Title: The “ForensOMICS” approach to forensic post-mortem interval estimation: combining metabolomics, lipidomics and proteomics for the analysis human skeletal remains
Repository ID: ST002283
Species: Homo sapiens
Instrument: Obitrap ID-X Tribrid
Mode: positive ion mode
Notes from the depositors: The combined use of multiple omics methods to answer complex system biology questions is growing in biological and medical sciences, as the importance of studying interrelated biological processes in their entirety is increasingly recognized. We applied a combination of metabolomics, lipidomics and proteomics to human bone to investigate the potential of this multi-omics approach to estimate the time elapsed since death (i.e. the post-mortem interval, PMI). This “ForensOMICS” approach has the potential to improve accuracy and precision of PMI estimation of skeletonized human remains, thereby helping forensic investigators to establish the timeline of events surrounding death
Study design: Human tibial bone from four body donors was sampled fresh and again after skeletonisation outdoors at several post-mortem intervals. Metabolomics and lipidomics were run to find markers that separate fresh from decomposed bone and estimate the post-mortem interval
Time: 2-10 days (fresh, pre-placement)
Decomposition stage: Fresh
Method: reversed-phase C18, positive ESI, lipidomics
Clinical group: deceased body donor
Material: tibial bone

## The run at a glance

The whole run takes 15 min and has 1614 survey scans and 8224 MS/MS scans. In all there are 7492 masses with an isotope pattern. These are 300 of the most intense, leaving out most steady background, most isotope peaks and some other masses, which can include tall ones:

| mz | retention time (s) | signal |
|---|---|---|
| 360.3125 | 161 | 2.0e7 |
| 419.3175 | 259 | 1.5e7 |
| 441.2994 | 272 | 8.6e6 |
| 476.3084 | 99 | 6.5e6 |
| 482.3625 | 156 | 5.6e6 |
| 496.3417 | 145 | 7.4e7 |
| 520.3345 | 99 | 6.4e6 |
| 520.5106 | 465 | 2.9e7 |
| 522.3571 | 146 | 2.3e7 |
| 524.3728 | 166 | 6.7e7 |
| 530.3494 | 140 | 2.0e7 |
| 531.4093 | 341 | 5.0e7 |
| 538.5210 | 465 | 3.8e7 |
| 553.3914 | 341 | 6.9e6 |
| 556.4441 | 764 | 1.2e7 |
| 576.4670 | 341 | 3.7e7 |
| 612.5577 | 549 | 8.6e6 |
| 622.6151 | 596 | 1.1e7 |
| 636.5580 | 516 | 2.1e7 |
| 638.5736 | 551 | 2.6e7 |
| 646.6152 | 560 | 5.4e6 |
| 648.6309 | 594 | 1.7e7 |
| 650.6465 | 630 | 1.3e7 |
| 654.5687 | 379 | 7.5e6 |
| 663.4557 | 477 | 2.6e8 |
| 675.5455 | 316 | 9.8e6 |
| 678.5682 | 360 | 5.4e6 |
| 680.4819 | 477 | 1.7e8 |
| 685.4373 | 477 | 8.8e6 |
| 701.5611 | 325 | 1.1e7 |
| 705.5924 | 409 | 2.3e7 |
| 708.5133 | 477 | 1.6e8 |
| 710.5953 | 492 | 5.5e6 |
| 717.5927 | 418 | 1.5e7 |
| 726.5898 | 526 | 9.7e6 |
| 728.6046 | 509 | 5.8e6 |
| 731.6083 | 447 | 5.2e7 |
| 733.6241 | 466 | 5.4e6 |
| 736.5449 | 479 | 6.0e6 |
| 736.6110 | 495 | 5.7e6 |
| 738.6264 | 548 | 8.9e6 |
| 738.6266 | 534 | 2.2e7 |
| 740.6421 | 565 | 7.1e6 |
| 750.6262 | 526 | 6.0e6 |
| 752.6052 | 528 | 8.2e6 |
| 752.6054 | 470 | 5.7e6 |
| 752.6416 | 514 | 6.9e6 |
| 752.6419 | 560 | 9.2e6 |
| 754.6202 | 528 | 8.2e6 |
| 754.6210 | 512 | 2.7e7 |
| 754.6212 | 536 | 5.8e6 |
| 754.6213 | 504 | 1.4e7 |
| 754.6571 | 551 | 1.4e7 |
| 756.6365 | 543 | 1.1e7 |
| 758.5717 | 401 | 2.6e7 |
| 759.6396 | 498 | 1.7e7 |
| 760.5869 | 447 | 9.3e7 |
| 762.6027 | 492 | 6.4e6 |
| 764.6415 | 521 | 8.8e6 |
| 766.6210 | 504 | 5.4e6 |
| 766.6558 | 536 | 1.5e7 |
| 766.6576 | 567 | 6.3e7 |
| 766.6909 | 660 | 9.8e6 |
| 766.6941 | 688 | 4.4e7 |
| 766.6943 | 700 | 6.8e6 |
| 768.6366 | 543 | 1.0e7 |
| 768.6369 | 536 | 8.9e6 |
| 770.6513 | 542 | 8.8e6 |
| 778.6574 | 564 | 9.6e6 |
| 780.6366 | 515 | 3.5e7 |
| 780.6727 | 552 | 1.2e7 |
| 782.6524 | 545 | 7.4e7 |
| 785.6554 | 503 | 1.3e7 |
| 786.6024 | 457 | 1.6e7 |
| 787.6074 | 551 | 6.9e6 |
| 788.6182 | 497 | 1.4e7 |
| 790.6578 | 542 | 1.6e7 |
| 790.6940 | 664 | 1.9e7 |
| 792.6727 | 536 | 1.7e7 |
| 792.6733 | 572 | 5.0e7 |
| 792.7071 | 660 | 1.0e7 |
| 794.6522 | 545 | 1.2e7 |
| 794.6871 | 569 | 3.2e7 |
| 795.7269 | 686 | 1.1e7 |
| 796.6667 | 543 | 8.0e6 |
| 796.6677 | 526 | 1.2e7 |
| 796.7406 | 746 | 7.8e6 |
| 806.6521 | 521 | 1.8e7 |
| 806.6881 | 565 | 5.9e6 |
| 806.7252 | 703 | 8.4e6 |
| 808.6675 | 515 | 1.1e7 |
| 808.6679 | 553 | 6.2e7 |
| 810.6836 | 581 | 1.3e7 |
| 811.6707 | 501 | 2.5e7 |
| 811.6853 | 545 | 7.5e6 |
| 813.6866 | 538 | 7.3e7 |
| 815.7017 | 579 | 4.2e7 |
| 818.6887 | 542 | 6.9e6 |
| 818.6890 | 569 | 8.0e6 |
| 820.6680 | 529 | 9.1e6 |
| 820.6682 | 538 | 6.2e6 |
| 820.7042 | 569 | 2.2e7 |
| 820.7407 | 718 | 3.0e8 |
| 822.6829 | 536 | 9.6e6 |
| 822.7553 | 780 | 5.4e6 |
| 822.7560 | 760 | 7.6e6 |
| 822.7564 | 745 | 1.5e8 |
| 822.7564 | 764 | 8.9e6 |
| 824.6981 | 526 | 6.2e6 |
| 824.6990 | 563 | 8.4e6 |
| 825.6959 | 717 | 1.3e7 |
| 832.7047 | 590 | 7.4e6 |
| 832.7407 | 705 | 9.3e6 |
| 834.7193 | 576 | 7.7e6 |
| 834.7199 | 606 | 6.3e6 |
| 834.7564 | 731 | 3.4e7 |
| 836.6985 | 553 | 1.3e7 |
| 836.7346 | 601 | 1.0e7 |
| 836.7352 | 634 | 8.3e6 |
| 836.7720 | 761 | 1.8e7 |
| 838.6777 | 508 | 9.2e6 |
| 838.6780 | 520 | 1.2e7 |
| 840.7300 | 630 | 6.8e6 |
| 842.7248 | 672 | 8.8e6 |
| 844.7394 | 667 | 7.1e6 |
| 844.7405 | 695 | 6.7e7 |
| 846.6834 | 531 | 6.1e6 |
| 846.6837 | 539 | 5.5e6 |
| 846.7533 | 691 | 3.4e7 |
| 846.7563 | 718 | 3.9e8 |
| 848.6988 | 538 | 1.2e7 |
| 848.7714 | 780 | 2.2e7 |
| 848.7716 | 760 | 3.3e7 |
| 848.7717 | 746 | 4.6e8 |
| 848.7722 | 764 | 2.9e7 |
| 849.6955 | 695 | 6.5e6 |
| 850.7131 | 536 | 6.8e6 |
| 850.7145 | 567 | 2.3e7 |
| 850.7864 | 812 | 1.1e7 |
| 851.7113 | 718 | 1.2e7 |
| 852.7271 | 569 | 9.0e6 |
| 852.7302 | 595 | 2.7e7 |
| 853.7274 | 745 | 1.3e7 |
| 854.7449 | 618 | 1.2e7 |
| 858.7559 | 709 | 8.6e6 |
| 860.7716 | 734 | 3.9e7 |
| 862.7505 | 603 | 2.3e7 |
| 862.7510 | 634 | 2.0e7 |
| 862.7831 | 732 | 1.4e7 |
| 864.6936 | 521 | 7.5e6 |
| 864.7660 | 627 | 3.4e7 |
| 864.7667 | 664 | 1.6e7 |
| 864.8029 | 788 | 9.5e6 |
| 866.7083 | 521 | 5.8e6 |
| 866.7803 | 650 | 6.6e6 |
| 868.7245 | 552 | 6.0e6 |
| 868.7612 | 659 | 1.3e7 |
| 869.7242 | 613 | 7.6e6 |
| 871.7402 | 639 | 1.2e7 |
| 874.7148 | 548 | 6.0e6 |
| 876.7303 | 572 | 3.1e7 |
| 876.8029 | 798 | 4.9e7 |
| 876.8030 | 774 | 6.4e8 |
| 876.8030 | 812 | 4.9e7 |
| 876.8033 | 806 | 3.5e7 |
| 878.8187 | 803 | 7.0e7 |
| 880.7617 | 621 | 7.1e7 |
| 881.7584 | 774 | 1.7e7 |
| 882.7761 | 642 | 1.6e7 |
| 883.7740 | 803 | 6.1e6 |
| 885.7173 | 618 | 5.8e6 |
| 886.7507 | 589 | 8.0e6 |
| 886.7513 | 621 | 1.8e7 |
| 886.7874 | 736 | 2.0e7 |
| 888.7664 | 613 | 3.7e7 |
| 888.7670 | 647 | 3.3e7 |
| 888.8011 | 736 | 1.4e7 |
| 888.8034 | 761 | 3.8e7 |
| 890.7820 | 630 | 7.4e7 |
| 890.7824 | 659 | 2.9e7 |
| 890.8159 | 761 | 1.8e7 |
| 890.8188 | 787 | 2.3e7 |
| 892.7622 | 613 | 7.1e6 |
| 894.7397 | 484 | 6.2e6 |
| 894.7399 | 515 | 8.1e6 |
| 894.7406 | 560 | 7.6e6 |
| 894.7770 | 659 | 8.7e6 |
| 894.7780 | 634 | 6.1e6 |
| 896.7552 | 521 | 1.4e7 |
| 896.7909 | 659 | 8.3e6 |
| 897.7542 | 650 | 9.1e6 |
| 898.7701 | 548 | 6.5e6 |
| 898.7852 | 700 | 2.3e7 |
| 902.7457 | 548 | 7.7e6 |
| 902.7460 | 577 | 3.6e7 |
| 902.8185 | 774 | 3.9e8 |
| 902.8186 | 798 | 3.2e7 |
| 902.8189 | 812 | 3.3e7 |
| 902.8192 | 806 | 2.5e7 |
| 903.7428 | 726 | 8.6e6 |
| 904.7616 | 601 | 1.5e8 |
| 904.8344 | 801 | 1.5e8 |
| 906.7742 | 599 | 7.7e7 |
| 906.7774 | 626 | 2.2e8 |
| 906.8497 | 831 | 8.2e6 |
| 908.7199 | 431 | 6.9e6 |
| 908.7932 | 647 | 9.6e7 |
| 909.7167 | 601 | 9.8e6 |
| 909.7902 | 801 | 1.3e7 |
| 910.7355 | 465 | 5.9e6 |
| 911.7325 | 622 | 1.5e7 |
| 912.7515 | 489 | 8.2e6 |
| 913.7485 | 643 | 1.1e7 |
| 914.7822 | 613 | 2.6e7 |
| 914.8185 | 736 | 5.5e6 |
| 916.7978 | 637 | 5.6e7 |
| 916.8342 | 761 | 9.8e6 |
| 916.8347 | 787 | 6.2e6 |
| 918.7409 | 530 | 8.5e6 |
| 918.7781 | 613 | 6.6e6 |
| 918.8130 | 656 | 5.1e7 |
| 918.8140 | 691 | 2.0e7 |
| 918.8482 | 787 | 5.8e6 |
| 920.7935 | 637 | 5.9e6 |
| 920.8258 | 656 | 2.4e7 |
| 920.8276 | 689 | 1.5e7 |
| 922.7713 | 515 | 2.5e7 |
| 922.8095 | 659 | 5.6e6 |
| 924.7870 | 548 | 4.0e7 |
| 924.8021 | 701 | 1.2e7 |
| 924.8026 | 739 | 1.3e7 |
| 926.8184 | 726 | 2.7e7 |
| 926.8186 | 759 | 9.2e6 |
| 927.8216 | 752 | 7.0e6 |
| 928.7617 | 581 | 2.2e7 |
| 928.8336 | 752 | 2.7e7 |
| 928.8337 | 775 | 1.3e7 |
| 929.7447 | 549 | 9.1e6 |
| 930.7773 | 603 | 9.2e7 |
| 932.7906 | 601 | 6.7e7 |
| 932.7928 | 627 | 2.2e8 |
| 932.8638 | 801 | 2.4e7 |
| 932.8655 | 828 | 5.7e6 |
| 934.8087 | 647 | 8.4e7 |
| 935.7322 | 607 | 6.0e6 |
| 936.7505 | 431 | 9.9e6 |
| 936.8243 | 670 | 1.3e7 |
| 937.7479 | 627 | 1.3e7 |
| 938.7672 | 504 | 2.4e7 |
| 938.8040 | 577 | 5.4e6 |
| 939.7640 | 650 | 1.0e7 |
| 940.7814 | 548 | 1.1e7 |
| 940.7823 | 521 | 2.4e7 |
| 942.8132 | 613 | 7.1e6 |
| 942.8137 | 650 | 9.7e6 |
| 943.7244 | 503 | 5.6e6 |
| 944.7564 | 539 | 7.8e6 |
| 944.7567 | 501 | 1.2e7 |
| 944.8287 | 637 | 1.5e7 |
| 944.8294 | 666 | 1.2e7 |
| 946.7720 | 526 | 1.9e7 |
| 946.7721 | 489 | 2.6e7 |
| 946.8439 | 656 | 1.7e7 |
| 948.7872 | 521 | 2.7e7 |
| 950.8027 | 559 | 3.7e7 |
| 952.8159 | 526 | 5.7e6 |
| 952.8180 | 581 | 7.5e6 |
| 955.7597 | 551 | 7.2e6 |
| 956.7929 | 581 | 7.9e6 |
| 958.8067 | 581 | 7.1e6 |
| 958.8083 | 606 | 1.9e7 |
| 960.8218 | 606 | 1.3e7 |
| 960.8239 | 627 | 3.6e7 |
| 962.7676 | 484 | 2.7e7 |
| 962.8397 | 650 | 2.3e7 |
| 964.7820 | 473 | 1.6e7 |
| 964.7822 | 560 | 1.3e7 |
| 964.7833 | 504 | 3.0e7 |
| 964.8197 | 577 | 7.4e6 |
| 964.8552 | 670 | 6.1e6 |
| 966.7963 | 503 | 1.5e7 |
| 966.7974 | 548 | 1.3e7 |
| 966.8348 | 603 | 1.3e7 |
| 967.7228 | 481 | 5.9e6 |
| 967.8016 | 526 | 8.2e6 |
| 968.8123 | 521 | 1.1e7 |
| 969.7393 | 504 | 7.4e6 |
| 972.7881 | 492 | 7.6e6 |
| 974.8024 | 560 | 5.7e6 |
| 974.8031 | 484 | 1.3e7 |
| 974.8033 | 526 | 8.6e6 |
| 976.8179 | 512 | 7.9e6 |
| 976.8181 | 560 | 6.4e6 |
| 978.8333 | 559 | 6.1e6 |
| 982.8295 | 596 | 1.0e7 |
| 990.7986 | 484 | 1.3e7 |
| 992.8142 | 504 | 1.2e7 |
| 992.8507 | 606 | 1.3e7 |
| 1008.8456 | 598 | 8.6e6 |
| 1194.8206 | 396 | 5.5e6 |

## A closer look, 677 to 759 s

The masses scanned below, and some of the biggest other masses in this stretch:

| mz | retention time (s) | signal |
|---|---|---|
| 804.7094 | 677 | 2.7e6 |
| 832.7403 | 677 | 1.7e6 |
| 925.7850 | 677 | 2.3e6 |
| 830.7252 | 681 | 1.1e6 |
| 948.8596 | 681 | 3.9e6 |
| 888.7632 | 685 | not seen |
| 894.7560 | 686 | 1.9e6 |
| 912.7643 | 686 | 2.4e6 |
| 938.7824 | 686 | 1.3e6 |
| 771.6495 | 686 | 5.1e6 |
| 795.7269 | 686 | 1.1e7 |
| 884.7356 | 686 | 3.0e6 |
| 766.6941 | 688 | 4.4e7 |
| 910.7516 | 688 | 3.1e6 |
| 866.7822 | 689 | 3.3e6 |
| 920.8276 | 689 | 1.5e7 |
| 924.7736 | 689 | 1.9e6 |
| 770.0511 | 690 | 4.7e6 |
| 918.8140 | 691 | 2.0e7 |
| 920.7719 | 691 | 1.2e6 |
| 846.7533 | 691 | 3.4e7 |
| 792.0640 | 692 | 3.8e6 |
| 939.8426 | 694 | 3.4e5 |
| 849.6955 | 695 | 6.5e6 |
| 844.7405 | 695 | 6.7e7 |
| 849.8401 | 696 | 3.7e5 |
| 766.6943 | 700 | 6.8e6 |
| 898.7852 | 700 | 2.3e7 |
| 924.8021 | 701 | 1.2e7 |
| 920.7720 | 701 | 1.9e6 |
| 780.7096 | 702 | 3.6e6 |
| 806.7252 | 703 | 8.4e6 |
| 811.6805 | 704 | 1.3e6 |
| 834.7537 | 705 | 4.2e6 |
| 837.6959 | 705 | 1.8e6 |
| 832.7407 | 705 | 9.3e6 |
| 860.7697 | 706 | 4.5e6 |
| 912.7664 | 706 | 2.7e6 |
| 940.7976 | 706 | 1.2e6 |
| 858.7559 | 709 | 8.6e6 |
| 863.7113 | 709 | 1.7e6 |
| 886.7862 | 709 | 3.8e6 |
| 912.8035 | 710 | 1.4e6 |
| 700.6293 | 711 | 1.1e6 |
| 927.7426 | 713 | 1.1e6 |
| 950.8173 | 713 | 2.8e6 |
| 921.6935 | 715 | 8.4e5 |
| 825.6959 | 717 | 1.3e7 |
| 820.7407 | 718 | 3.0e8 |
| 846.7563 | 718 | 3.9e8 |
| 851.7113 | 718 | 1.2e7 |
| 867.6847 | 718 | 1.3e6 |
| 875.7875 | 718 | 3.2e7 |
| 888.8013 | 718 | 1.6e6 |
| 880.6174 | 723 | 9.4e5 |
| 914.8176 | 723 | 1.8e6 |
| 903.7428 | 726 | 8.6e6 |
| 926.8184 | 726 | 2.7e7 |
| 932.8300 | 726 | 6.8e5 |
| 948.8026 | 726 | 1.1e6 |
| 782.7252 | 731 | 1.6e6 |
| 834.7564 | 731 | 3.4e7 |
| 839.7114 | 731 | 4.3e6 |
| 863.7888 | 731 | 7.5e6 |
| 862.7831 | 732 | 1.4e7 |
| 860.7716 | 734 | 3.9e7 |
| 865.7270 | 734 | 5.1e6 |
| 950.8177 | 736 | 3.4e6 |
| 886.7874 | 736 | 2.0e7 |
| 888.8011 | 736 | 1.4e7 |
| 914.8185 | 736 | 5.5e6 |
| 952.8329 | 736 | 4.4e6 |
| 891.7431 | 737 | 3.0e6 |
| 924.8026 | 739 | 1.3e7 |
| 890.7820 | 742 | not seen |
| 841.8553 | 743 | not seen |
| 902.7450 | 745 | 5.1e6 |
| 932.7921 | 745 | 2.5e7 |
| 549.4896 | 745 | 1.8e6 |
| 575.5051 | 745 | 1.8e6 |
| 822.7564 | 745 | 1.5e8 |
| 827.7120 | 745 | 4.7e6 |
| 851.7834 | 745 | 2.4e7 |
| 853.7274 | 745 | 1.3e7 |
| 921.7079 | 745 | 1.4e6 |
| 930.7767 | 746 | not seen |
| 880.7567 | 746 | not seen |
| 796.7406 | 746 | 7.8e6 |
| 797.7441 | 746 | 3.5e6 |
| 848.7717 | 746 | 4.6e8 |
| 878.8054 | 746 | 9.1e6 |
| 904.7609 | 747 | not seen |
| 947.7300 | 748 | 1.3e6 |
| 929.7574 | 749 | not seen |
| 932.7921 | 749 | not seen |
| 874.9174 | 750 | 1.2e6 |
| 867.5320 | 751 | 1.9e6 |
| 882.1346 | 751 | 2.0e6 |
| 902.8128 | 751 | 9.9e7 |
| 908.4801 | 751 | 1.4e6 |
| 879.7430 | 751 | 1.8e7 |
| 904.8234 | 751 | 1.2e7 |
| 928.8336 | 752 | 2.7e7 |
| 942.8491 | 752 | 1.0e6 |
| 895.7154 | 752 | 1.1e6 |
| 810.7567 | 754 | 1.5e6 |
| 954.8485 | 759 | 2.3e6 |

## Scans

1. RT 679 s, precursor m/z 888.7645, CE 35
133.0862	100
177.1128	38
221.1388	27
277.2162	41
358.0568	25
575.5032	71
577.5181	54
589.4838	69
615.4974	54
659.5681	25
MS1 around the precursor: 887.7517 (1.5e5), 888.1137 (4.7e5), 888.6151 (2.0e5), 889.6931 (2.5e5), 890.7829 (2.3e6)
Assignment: Ion formula probably C55H102NO7+. Confidence 0.87. Class: Glycerolipids. This scan alone may not settle the call.
Assigned peaks:
615.4974 = C39H67O5+
589.4838 = C37H65O5+
577.5181 = C37H69O4+
575.5032 = C37H67O4+
277.2162 = C18H29O2+

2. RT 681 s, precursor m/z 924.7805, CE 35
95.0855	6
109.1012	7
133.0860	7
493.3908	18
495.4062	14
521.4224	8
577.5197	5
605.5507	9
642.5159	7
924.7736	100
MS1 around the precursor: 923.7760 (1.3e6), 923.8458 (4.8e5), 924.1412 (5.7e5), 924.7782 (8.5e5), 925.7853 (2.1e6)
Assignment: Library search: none. No confident formula. Small ions: 109.1012 C8H13+, 95.0855 C7H11+. The spectrum may be mixed.

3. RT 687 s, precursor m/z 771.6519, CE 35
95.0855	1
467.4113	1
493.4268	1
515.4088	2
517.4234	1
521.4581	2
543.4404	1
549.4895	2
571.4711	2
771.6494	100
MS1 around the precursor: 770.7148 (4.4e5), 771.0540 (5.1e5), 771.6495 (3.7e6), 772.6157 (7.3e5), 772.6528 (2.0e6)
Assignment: Ion C47H88NaO6+, likely [M+Na]+ of C47H88O6; structure open. Confidence 0.90. Class: Glycerolipids.
Assigned peaks:
771.6494 = precursor
571.4711 = C35H64NaO4+
549.4895 = C35H65O4+
543.4404 = C33H60NaO4+
521.4581 = C33H61O4+
515.4088 = C31H56NaO4+
493.4268 = C31H57O4+
467.4113 = C29H55O4+
95.0855 = C7H11+

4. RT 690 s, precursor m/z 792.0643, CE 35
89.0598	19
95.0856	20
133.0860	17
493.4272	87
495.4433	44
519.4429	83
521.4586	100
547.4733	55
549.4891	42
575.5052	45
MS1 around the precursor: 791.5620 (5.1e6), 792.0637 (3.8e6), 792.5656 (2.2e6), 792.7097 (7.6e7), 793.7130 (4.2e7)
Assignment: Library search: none. No confident formula. Small ions: 95.0856 C7H11+, 89.0598 C4H9O2+. The spectrum may be mixed.

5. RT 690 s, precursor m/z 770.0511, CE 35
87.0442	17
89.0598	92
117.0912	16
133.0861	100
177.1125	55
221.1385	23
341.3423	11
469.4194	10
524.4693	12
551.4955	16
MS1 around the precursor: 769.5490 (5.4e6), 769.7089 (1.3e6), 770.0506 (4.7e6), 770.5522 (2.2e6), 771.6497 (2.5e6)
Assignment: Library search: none. No confident formula. Small ions: 117.0912 C6H13O2+, 89.0598 C4H9O2+, 87.0442 C4H7O2+. The spectrum may be mixed.

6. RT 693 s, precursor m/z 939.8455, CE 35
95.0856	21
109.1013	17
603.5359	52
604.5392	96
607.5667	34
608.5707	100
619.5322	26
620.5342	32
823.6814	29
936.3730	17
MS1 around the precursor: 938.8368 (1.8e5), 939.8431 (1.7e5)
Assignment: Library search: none. No confident formula. Small ions: 109.1013 C8H13+, 95.0856 C7H11+.

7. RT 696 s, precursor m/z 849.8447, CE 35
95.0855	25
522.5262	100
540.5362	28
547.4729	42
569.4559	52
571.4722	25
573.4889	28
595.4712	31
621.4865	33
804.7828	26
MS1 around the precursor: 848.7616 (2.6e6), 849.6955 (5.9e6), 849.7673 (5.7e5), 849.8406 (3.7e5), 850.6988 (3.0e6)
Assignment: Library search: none. No confident formula. Small ions: 95.0855 C7H11+. The spectrum may be mixed.

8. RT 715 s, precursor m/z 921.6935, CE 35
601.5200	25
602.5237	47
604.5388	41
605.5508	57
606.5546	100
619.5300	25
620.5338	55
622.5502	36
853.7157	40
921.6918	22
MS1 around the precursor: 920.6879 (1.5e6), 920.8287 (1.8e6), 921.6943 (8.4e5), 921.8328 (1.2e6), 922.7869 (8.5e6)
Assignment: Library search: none. No confident formula. The spectrum may be mixed.

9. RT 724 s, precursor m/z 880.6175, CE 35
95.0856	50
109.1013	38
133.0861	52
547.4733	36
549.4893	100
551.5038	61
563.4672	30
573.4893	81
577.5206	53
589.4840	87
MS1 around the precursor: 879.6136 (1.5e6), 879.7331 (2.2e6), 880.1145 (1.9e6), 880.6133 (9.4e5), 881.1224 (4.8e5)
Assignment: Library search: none. No confident formula. Small ions: 109.1013 C8H13+, 95.0856 C7H11+. The spectrum may be mixed.

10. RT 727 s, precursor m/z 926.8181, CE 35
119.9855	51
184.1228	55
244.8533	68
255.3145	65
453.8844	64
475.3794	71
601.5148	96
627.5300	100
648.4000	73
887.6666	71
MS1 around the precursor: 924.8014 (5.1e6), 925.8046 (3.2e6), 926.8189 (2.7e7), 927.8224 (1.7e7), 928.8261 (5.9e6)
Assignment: The ion is C59H108NO6+.

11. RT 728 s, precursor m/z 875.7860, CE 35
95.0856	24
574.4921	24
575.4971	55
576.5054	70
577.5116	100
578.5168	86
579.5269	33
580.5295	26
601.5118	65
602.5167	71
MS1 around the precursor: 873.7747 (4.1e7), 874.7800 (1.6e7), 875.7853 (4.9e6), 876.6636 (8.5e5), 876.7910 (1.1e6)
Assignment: Ion formula probably C54H103N2O6+. Confidence 0.55.
Chance of each structure for C54H99NO6 [M+NH4]+:
CCCCCC=CCC=CCCCCCCCC(=O)OC(COC(=O)CCCCCCCC=CCCCCCCCN)COC(=O)CCCCCCCCCCCCCCC (in silico), p=7%
CCCCCC=CCC=CCCCCCCCC(=O)OCC(COC(=O)CCCCCCCC=CCCCCCCCN)OC(=O)CCCCCCCCCCCCCCC (in silico), p=4%
something else, p=89%
Assigned peaks:
602.5167 = C38H68NO4+
580.5295 = C36H70NO4+
578.5168 = C36H68NO4+
95.0856 = C7H11+

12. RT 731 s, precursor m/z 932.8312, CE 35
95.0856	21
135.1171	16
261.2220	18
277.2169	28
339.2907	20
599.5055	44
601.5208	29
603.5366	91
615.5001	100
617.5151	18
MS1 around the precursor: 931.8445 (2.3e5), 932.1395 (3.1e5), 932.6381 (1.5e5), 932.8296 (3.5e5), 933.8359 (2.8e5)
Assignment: Ion formula probably C58H110NO7+. Another ion of the same compound would help confirm this. Confidence 0.65.
Assigned peaks:
617.5151 = C39H69O5+
603.5366 = C39H71O4+
601.5208 = C39H69O4+
339.2907 = C21H39O3+
277.2169 = C18H29O2+
261.2220 = C18H29O+
135.1171 = C10H15+
95.0856 = C7H11+

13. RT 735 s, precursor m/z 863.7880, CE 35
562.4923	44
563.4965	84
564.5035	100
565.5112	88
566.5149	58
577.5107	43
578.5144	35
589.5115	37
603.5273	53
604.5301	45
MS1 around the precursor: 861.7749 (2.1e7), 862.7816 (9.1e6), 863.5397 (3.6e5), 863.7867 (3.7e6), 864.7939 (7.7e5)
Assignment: The ion is C54H104NO6+. The selected precursor is its M+1 isotope peak.

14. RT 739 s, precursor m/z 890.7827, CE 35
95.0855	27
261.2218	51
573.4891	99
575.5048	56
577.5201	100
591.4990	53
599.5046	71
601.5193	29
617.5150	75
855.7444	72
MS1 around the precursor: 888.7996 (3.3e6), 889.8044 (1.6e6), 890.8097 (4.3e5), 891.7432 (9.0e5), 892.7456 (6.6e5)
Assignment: Ion C55H104NO7+, likely [M+NH4]+ of C55H100O7; structure open. Confidence 0.94. Class: Glycerolipids.
Assigned peaks:
855.7444 = C55H99O6+ (H2O + NH3 lost)
617.5150 = C39H69O5+
601.5193 = C39H69O4+
591.4990 = C37H67O5+
577.5201 = C37H69O4+
575.5048 = C37H67O4+
573.4891 = C37H65O4+
261.2218 = C18H29O+
95.0855 = C7H11+

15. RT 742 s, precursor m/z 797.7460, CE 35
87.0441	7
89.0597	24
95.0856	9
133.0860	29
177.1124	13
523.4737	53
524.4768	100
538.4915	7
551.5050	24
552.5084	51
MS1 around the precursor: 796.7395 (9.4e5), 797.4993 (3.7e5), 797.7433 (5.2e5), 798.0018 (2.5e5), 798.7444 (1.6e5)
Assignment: Ion formula probably C49H98NO6+. The selected precursor is its M+1 isotope peak. The spectrum may be mixed.

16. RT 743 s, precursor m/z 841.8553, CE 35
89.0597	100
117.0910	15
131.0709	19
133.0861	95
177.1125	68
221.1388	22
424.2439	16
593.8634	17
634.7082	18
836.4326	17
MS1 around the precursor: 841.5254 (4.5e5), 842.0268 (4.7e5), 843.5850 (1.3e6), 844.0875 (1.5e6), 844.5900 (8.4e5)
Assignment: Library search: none. No confident formula. Small ions: 131.0709 C6H11O3+, 117.0910 C6H13O2+, 89.0597 C4H9O2+.

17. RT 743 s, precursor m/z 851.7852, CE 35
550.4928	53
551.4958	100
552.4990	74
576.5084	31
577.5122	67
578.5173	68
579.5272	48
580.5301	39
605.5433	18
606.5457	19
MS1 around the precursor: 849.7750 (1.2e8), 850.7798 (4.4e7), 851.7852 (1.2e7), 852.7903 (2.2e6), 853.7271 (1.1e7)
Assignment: Ion formula probably C52H103N2O6+. Another ion of the same compound would help confirm this.

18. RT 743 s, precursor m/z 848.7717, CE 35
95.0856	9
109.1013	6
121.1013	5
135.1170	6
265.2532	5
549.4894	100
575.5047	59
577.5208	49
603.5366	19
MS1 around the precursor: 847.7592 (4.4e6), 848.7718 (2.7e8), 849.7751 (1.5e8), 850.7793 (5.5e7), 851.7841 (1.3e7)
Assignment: [M+NH4]+ of TG 50:2, C53H98O6 (rule-based lipid annotation).
Assigned peaks:
603.5366 = C39H71O4+
577.5208 = C37H69O4+
575.5047 = C37H67O4+
549.4894 = C35H65O4+
265.2532 = C18H33O+
135.1170 = C10H15+
121.1013 = C9H13+
109.1013 = C8H13+
95.0856 = C7H11+

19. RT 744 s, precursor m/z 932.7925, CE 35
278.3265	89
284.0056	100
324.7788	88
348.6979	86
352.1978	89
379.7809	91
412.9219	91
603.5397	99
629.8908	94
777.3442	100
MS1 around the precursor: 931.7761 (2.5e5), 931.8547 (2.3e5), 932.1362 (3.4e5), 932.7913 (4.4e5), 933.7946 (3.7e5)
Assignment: The ion is C57H106NO8+. This scan alone may not settle the call. Some main peaks are unassigned, so the spectrum may be mixed.

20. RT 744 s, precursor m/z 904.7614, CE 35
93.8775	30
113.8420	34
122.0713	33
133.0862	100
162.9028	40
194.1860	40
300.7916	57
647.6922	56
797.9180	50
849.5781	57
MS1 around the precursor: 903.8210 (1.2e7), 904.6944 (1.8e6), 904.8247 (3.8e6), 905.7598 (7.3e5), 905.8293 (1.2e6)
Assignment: Ion formula probably C55H102NO8+. This scan alone may not settle the call. Some main peaks are unassigned, so the spectrum may be mixed.

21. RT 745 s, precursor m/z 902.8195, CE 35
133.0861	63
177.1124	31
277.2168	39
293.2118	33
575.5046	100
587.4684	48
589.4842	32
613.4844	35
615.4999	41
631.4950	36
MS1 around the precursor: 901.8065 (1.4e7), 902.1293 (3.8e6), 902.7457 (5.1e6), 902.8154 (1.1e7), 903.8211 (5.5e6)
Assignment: Ion formula probably C57H108NO6+.
Assigned peaks:
589.4842 = C37H65O5+
575.5046 = C37H67O4+
293.2118 = C18H29O3+
277.2168 = C18H29O2+

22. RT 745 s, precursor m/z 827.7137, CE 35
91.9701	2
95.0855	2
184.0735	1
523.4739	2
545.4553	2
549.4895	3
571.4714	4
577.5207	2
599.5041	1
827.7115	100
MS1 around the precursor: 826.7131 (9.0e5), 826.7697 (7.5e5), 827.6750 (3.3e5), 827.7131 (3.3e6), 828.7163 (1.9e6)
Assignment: Ion C51H96NaO6+, likely [M+Na]+ of C51H96O6; structure open. Confidence 0.96. Class: Glycerolipids.
Assigned peaks:
827.7115 = precursor
577.5207 = C37H69O4+
571.4714 = C35H64NaO4+
549.4895 = C35H65O4+
523.4739 = C33H63O4+
95.0855 = C7H11+

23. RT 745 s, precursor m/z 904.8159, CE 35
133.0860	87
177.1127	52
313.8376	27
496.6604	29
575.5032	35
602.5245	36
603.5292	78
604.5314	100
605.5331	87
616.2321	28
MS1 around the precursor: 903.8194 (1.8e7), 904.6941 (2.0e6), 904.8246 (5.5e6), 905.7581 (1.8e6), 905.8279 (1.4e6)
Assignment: Ion formula probably C57H108NO6+. The selected precursor is its M+2 isotope peak.

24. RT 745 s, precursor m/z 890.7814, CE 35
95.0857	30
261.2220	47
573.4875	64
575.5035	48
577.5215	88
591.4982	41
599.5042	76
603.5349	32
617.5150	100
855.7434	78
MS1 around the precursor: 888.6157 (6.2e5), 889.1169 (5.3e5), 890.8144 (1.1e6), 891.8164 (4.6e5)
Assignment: Ion C55H104NO7+, likely [M+NH4]+ of C55H100O7; structure open. Confidence 0.87. Class: Glycerolipids.
Assigned peaks:
855.7434 = C55H99O6+ (H2O + NH3 lost)
617.5150 = C39H69O5+
603.5349 = C39H71O4+
591.4982 = C37H67O5+
577.5215 = C37H69O4+
575.5035 = C37H67O4+
573.4875 = C37H65O4+
261.2220 = C18H29O+
95.0857 = C7H11+

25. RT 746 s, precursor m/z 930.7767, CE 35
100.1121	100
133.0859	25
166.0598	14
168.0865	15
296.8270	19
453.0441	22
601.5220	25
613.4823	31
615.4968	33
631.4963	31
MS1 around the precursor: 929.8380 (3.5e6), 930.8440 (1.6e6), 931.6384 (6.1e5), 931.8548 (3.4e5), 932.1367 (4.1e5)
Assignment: Ion formula probably C57H104NO8+. The call may need more than this one scan. Confidence 0.72.
Assigned peaks:
631.4963 = C39H67O6+
615.4968 = C39H67O5+
613.4823 = C39H65O5+
601.5220 = C39H69O4+
168.0865 = C5H14NO5+

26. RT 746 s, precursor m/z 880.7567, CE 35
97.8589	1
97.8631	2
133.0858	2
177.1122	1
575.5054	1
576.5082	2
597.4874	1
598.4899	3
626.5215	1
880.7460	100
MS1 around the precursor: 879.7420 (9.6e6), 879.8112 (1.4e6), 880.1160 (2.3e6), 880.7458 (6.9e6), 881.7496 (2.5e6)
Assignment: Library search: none. No confident formula.

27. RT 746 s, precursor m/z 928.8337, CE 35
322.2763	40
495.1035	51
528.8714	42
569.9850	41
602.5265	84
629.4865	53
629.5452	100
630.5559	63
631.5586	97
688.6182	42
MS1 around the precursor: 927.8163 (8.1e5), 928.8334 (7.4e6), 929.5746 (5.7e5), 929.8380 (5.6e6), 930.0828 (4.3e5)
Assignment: The ion is C59H110NO6+.

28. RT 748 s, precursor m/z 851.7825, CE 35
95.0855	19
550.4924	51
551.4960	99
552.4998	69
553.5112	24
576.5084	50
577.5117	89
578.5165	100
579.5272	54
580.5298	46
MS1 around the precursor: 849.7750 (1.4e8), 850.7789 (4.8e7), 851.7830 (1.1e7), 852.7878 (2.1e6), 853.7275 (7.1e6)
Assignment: The ion is C52H103N2O6+. Another ion of the same compound would help confirm this.

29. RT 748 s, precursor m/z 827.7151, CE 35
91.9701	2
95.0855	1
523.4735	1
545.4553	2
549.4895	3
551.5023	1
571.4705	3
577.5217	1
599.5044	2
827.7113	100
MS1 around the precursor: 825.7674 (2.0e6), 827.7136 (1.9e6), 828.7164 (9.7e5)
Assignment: Ion C51H96NaO6+, likely [M+Na]+ of C51H96O6; structure open. Confidence 0.85. Class: Glycerolipids.
Assigned peaks:
827.7113 = precursor
577.5217 = C37H69O4+
571.4705 = C35H64NaO4+
549.4895 = C35H65O4+
523.4735 = C33H63O4+
95.0855 = C7H11+

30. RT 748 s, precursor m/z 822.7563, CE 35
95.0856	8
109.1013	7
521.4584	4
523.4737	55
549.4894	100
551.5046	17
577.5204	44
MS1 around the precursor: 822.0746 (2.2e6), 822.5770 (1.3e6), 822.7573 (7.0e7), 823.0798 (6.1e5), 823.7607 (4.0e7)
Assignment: Elutes with scan 22, and the two masses fit one molecule, C51H96O6, as [M+Na]+ there and [M+NH4]+ here. Lipid: TG 48:1 (C51H96O6, [M+NH4]+).
Assigned peaks:
577.5204 = C37H69O4+
551.5046 = C35H67O4+
549.4894 = C35H65O4+
523.4737 = C33H63O4+
521.4584 = C33H61O4+
109.1013 = C8H13+
95.0856 = C7H11+

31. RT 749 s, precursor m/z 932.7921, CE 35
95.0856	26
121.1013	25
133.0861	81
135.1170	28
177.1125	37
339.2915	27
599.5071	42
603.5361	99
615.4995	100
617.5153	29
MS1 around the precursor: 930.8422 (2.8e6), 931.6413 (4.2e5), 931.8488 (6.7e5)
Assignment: The ion is C57H106NO8+. Confidence 0.93. Class: Glycerolipids. This scan alone may not settle the call.
Assigned peaks:
617.5153 = C39H69O5+
615.4995 = C39H67O5+
603.5361 = C39H71O4+
339.2915 = C24H37N+•
135.1170 = C10H15+
121.1013 = C9H13+
95.0856 = C7H11+

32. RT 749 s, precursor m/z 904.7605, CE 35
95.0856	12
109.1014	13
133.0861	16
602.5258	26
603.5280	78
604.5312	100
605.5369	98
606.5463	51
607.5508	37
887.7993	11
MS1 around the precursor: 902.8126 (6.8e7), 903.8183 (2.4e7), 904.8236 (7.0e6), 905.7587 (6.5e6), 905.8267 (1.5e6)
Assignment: Ion formula probably C55H102NO8+. Confidence 0.88. Class: Glycerolipids. This scan alone may not settle the call.
Assigned peaks:
606.5463 = C38H72NO4+
605.5369 = C35H73O7+
604.5312 = C38H70NO4+
602.5258 = C39H70O4+•
109.1014 = C8H13+
95.0856 = C7H11+

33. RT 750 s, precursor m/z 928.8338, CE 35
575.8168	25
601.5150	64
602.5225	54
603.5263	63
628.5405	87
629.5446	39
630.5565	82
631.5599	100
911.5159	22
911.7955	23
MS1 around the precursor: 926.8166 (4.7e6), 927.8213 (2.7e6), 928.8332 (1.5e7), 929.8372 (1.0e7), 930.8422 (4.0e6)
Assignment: The ion is C59H110NO6+.

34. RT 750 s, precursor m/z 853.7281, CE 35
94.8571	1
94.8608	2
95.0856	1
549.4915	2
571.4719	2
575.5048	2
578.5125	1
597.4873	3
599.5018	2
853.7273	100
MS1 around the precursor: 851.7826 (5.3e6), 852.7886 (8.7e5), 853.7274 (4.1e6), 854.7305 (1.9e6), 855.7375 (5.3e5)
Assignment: Comes out with scan 18, and together they fit one molecule, C53H98O6, as [M+NH4]+ there and [M+Na]+ here. So this ion is probably C53H98NaO6+.
Assigned peaks:
853.7273 = precursor
597.4873 = C37H66NaO4+
575.5048 = C37H67O4+
95.0856 = C7H11+

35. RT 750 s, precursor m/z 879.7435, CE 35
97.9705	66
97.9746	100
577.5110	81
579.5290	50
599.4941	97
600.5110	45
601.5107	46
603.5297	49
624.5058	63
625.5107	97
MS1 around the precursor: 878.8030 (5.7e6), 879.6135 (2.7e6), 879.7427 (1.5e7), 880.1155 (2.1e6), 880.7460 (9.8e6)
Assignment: The ion is C55H100NaO6+. This scan alone may not settle the call.

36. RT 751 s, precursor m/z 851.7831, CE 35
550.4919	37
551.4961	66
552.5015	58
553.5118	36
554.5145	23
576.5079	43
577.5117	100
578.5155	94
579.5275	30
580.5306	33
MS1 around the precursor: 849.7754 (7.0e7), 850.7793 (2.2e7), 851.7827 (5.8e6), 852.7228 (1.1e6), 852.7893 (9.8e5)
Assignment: The ion is C52H103N2O6+. Another ion of the same compound would help confirm this.

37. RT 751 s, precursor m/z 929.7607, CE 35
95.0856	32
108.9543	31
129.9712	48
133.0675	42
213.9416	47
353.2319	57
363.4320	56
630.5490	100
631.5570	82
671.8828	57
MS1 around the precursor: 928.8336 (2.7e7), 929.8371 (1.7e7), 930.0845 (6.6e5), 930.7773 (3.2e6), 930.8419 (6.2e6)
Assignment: Ion formula probably C61H101O6+. This scan alone may not settle the call.

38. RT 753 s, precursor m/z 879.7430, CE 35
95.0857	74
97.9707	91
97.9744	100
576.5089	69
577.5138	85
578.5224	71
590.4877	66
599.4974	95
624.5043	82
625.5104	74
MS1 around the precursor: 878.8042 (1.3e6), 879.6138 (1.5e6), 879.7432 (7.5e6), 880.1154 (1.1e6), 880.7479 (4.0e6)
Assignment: The ion is C55H100NaO6+. This scan alone may not settle the call.

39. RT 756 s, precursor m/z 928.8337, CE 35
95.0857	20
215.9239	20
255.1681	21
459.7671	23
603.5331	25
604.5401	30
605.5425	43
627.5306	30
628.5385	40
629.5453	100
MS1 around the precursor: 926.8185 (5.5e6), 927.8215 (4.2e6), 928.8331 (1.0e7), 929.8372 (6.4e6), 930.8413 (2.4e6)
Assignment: The ion is C59H110NO6+.

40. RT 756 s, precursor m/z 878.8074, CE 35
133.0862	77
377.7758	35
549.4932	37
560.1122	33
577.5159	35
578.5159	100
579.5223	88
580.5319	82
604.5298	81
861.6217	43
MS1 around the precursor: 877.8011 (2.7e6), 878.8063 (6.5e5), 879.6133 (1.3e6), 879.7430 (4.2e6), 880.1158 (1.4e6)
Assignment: Ion formula probably C55H106NO6+. The selected precursor is its M+2 isotope peak. Confidence 0.73.

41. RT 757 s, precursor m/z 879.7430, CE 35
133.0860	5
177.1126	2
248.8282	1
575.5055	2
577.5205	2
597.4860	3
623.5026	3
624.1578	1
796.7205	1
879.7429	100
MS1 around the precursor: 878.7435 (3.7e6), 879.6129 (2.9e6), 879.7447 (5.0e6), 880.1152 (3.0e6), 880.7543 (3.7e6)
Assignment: Ion C55H100NaO6+, likely [M+Na]+ of C55H100O6; structure open. Confidence 0.91. Class: Glycerolipids. This scan alone may not settle the call. The spectrum may be mixed.
Assigned peaks:
879.7429 = precursor
623.5026 = C39H68NaO4+
577.5205 = C37H69O4+
575.5055 = C37H67O4+

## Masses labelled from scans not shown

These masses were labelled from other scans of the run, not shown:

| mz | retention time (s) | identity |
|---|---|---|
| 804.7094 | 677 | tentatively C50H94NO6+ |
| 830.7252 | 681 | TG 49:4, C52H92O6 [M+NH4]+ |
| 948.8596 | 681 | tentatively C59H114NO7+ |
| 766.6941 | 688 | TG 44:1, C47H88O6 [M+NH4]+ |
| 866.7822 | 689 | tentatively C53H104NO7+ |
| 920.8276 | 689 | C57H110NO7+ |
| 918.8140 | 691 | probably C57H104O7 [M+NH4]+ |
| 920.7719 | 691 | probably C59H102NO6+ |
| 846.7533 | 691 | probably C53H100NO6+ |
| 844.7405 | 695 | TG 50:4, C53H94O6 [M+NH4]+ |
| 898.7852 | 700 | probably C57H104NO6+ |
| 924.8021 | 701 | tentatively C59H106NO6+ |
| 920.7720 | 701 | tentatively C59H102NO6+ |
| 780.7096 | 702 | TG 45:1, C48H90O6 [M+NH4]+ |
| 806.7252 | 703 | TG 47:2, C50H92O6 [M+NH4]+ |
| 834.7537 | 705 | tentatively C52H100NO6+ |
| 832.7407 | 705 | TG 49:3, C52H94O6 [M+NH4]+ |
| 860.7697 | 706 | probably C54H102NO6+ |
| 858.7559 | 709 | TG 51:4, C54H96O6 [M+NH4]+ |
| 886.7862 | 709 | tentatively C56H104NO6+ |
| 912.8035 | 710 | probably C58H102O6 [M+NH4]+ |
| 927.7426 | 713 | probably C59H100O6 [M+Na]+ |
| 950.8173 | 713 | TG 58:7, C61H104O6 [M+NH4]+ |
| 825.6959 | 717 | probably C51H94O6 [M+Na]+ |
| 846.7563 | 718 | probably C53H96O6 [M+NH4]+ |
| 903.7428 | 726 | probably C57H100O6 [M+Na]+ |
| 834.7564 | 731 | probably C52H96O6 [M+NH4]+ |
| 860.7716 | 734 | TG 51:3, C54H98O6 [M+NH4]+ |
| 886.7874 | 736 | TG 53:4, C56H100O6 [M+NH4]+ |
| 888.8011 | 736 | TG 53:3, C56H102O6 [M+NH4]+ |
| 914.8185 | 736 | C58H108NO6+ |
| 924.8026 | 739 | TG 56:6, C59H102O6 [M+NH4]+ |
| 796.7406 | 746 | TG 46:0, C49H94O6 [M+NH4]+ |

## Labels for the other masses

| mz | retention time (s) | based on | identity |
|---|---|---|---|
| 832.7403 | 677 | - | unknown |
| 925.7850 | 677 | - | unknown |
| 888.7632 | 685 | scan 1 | tentatively C55H102NO7+ (not in the survey scan, so doubtful) |
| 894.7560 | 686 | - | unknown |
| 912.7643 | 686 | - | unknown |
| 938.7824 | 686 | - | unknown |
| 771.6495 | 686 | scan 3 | probably C47H88O6 [M+Na]+ |
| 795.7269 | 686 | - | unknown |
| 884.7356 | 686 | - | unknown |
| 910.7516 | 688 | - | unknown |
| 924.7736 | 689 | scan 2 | unknown |
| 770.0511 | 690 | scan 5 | unknown |
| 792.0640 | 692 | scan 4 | unknown |
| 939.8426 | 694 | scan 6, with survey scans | probably an isotope peak of 938.8383 |
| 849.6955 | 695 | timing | probably [M+Na]+ of the molecule that gives 844.7405 (TG 50:4) |
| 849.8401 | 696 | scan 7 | unknown |
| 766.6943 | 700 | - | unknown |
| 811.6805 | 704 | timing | probably [M+Na]+ of the molecule that gives 806.7252 (TG 47:2) |
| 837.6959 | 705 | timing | probably [M+Na]+ of the molecule that gives 832.7407 (TG 49:3) |
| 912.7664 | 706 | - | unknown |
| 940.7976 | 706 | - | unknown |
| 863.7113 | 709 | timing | probably [M+Na]+ of the molecule that gives 858.7559 (TG 51:4) |
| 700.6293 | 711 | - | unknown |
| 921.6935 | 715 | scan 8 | unknown |
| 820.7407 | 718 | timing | probably [M+NH4]+ of the molecule that gives 825.6959 (C51H94O6) |
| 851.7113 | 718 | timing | probably [M+Na]+ of the molecule that gives 846.7563 (C53H96O6) |
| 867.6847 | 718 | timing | probably [M+K]+ of the molecule that gives 846.7563 (C53H96O6) |
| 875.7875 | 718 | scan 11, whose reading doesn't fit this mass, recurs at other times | unknown (perhaps background, or a peak's tail) |
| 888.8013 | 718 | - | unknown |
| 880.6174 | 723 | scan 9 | unknown |
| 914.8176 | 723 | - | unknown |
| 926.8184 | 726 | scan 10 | probably C59H108NO6+ |
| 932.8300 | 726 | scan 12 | tentatively C58H110NO7+ |
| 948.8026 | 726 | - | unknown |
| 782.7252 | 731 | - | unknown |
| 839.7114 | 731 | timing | probably [M+Na]+ of the molecule that gives 834.7564 (C52H96O6) |
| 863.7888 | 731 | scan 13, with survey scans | probably an isotope peak of 862.7831 |
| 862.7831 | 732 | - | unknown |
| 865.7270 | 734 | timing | probably [M+Na]+ of the molecule that gives 860.7716 (TG 51:3) |
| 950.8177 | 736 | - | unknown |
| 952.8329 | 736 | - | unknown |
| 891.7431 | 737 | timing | probably [M+Na]+ of the molecule that gives 886.7874 (TG 53:4) |
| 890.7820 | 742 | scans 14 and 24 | probably C55H100O7 [M+NH4]+ (not in the survey scan, so doubtful) |
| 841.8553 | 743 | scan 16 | unknown |
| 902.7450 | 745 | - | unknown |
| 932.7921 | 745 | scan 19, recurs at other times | probably C57H106NO8+ (the spectrum may be mixed) (perhaps background, or a peak's tail) |
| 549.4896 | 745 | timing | probably an in-source fragment of the molecule that gives 848.7717 (TG 50:2) |
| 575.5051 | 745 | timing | probably an in-source fragment of the molecule that gives 848.7717 (TG 50:2) |
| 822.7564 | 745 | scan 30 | TG 48:1, C51H96O6 [M+NH4]+ |
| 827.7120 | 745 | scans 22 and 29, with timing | probably [M+Na]+ of the molecule that gives 822.7564 (TG 48:1) |
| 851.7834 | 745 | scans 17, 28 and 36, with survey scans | probably an isotope peak of 848.7717, and not the ion that its scan alone suggests |
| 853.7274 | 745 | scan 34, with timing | probably [M+Na]+ of the molecule that gives 848.7717 (TG 50:2) |
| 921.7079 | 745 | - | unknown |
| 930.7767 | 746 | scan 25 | tentatively C57H104NO8+ (not in the survey scan, so doubtful) |
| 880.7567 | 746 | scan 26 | unknown |
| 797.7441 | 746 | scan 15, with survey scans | probably an isotope peak of 796.7406 |
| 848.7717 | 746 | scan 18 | TG 50:2, C53H98O6 [M+NH4]+ |
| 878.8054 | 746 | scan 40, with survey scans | probably an isotope peak of 874.7875 |
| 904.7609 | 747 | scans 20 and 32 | tentatively C55H102NO8+ (the spectrum may be mixed) (not in the survey scan, so doubtful) |
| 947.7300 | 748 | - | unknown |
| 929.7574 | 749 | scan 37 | tentatively C61H101O6+ (not in the survey scan, so doubtful) |
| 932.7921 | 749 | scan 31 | probably C57H106NO8+ (not in the survey scan, so doubtful) |
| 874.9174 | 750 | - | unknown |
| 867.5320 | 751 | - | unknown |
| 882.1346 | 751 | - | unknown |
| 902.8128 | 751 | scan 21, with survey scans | probably an isotope peak of 900.8031, and not the ion that its scan alone suggests |
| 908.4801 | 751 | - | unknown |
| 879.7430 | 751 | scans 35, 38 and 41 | probably C55H100O6 [M+Na]+ (the spectrum may be mixed) |
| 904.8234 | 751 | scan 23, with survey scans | probably an isotope peak of 900.8031 |
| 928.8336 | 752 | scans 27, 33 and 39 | probably C59H110NO6+ |
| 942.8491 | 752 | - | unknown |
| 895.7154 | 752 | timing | probably [M+K]+ of the molecule that gives 879.7430 (C55H100O6) |
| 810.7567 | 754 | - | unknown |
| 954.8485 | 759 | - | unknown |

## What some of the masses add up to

- At 695 s, 2 masses probably come from one molecule, TG 50:4 (C53H94O6): 844.7405 [M+NH4]+ and 849.6955 [M+Na]+.
- At 703 s, 2 masses probably come from one molecule, TG 47:2 (C50H92O6): 806.7252 [M+NH4]+ and 811.6805 [M+Na]+.
- At 705 s, 2 masses probably come from one molecule, TG 49:3 (C52H94O6): 832.7407 [M+NH4]+ and 837.6959 [M+Na]+.
- At 709 s, 2 masses probably come from one molecule, TG 51:4 (C54H96O6): 858.7559 [M+NH4]+ and 863.7113 [M+Na]+.
- At 717 s, 2 masses probably come from one molecule, C51H94O6: 825.6959 [M+Na]+ and 820.7407 [M+NH4]+.
- At 718 s, 3 masses probably come from one molecule, C53H96O6: 846.7563 [M+NH4]+, 851.7113 [M+Na]+ and 867.6847 [M+K]+.
- At 731 s, 2 masses probably come from one molecule, C52H96O6: 834.7564 [M+NH4]+ and 839.7114 [M+Na]+.
- At 734 s, 2 masses probably come from one molecule, TG 51:3 (C54H98O6): 860.7716 [M+NH4]+ and 865.7270 [M+Na]+.
- At 736 s, 2 masses probably come from one molecule, TG 53:4 (C56H100O6): 886.7874 [M+NH4]+ and 891.7431 [M+Na]+.
- At 745 s, 2 masses probably come from one molecule, TG 48:1 (C51H96O6): 822.7564 [M+NH4]+ and 827.7120 [M+Na]+.
- At 746 s, 4 masses probably come from one molecule, TG 50:2 (C53H98O6): 848.7717 [M+NH4]+, 853.7274 [M+Na]+, 549.4896 fragment and 575.5051 fragment.
- At 751 s, 2 masses probably come from one molecule, C55H100O6: 879.7430 [M+Na]+ and 895.7154 [M+K]+.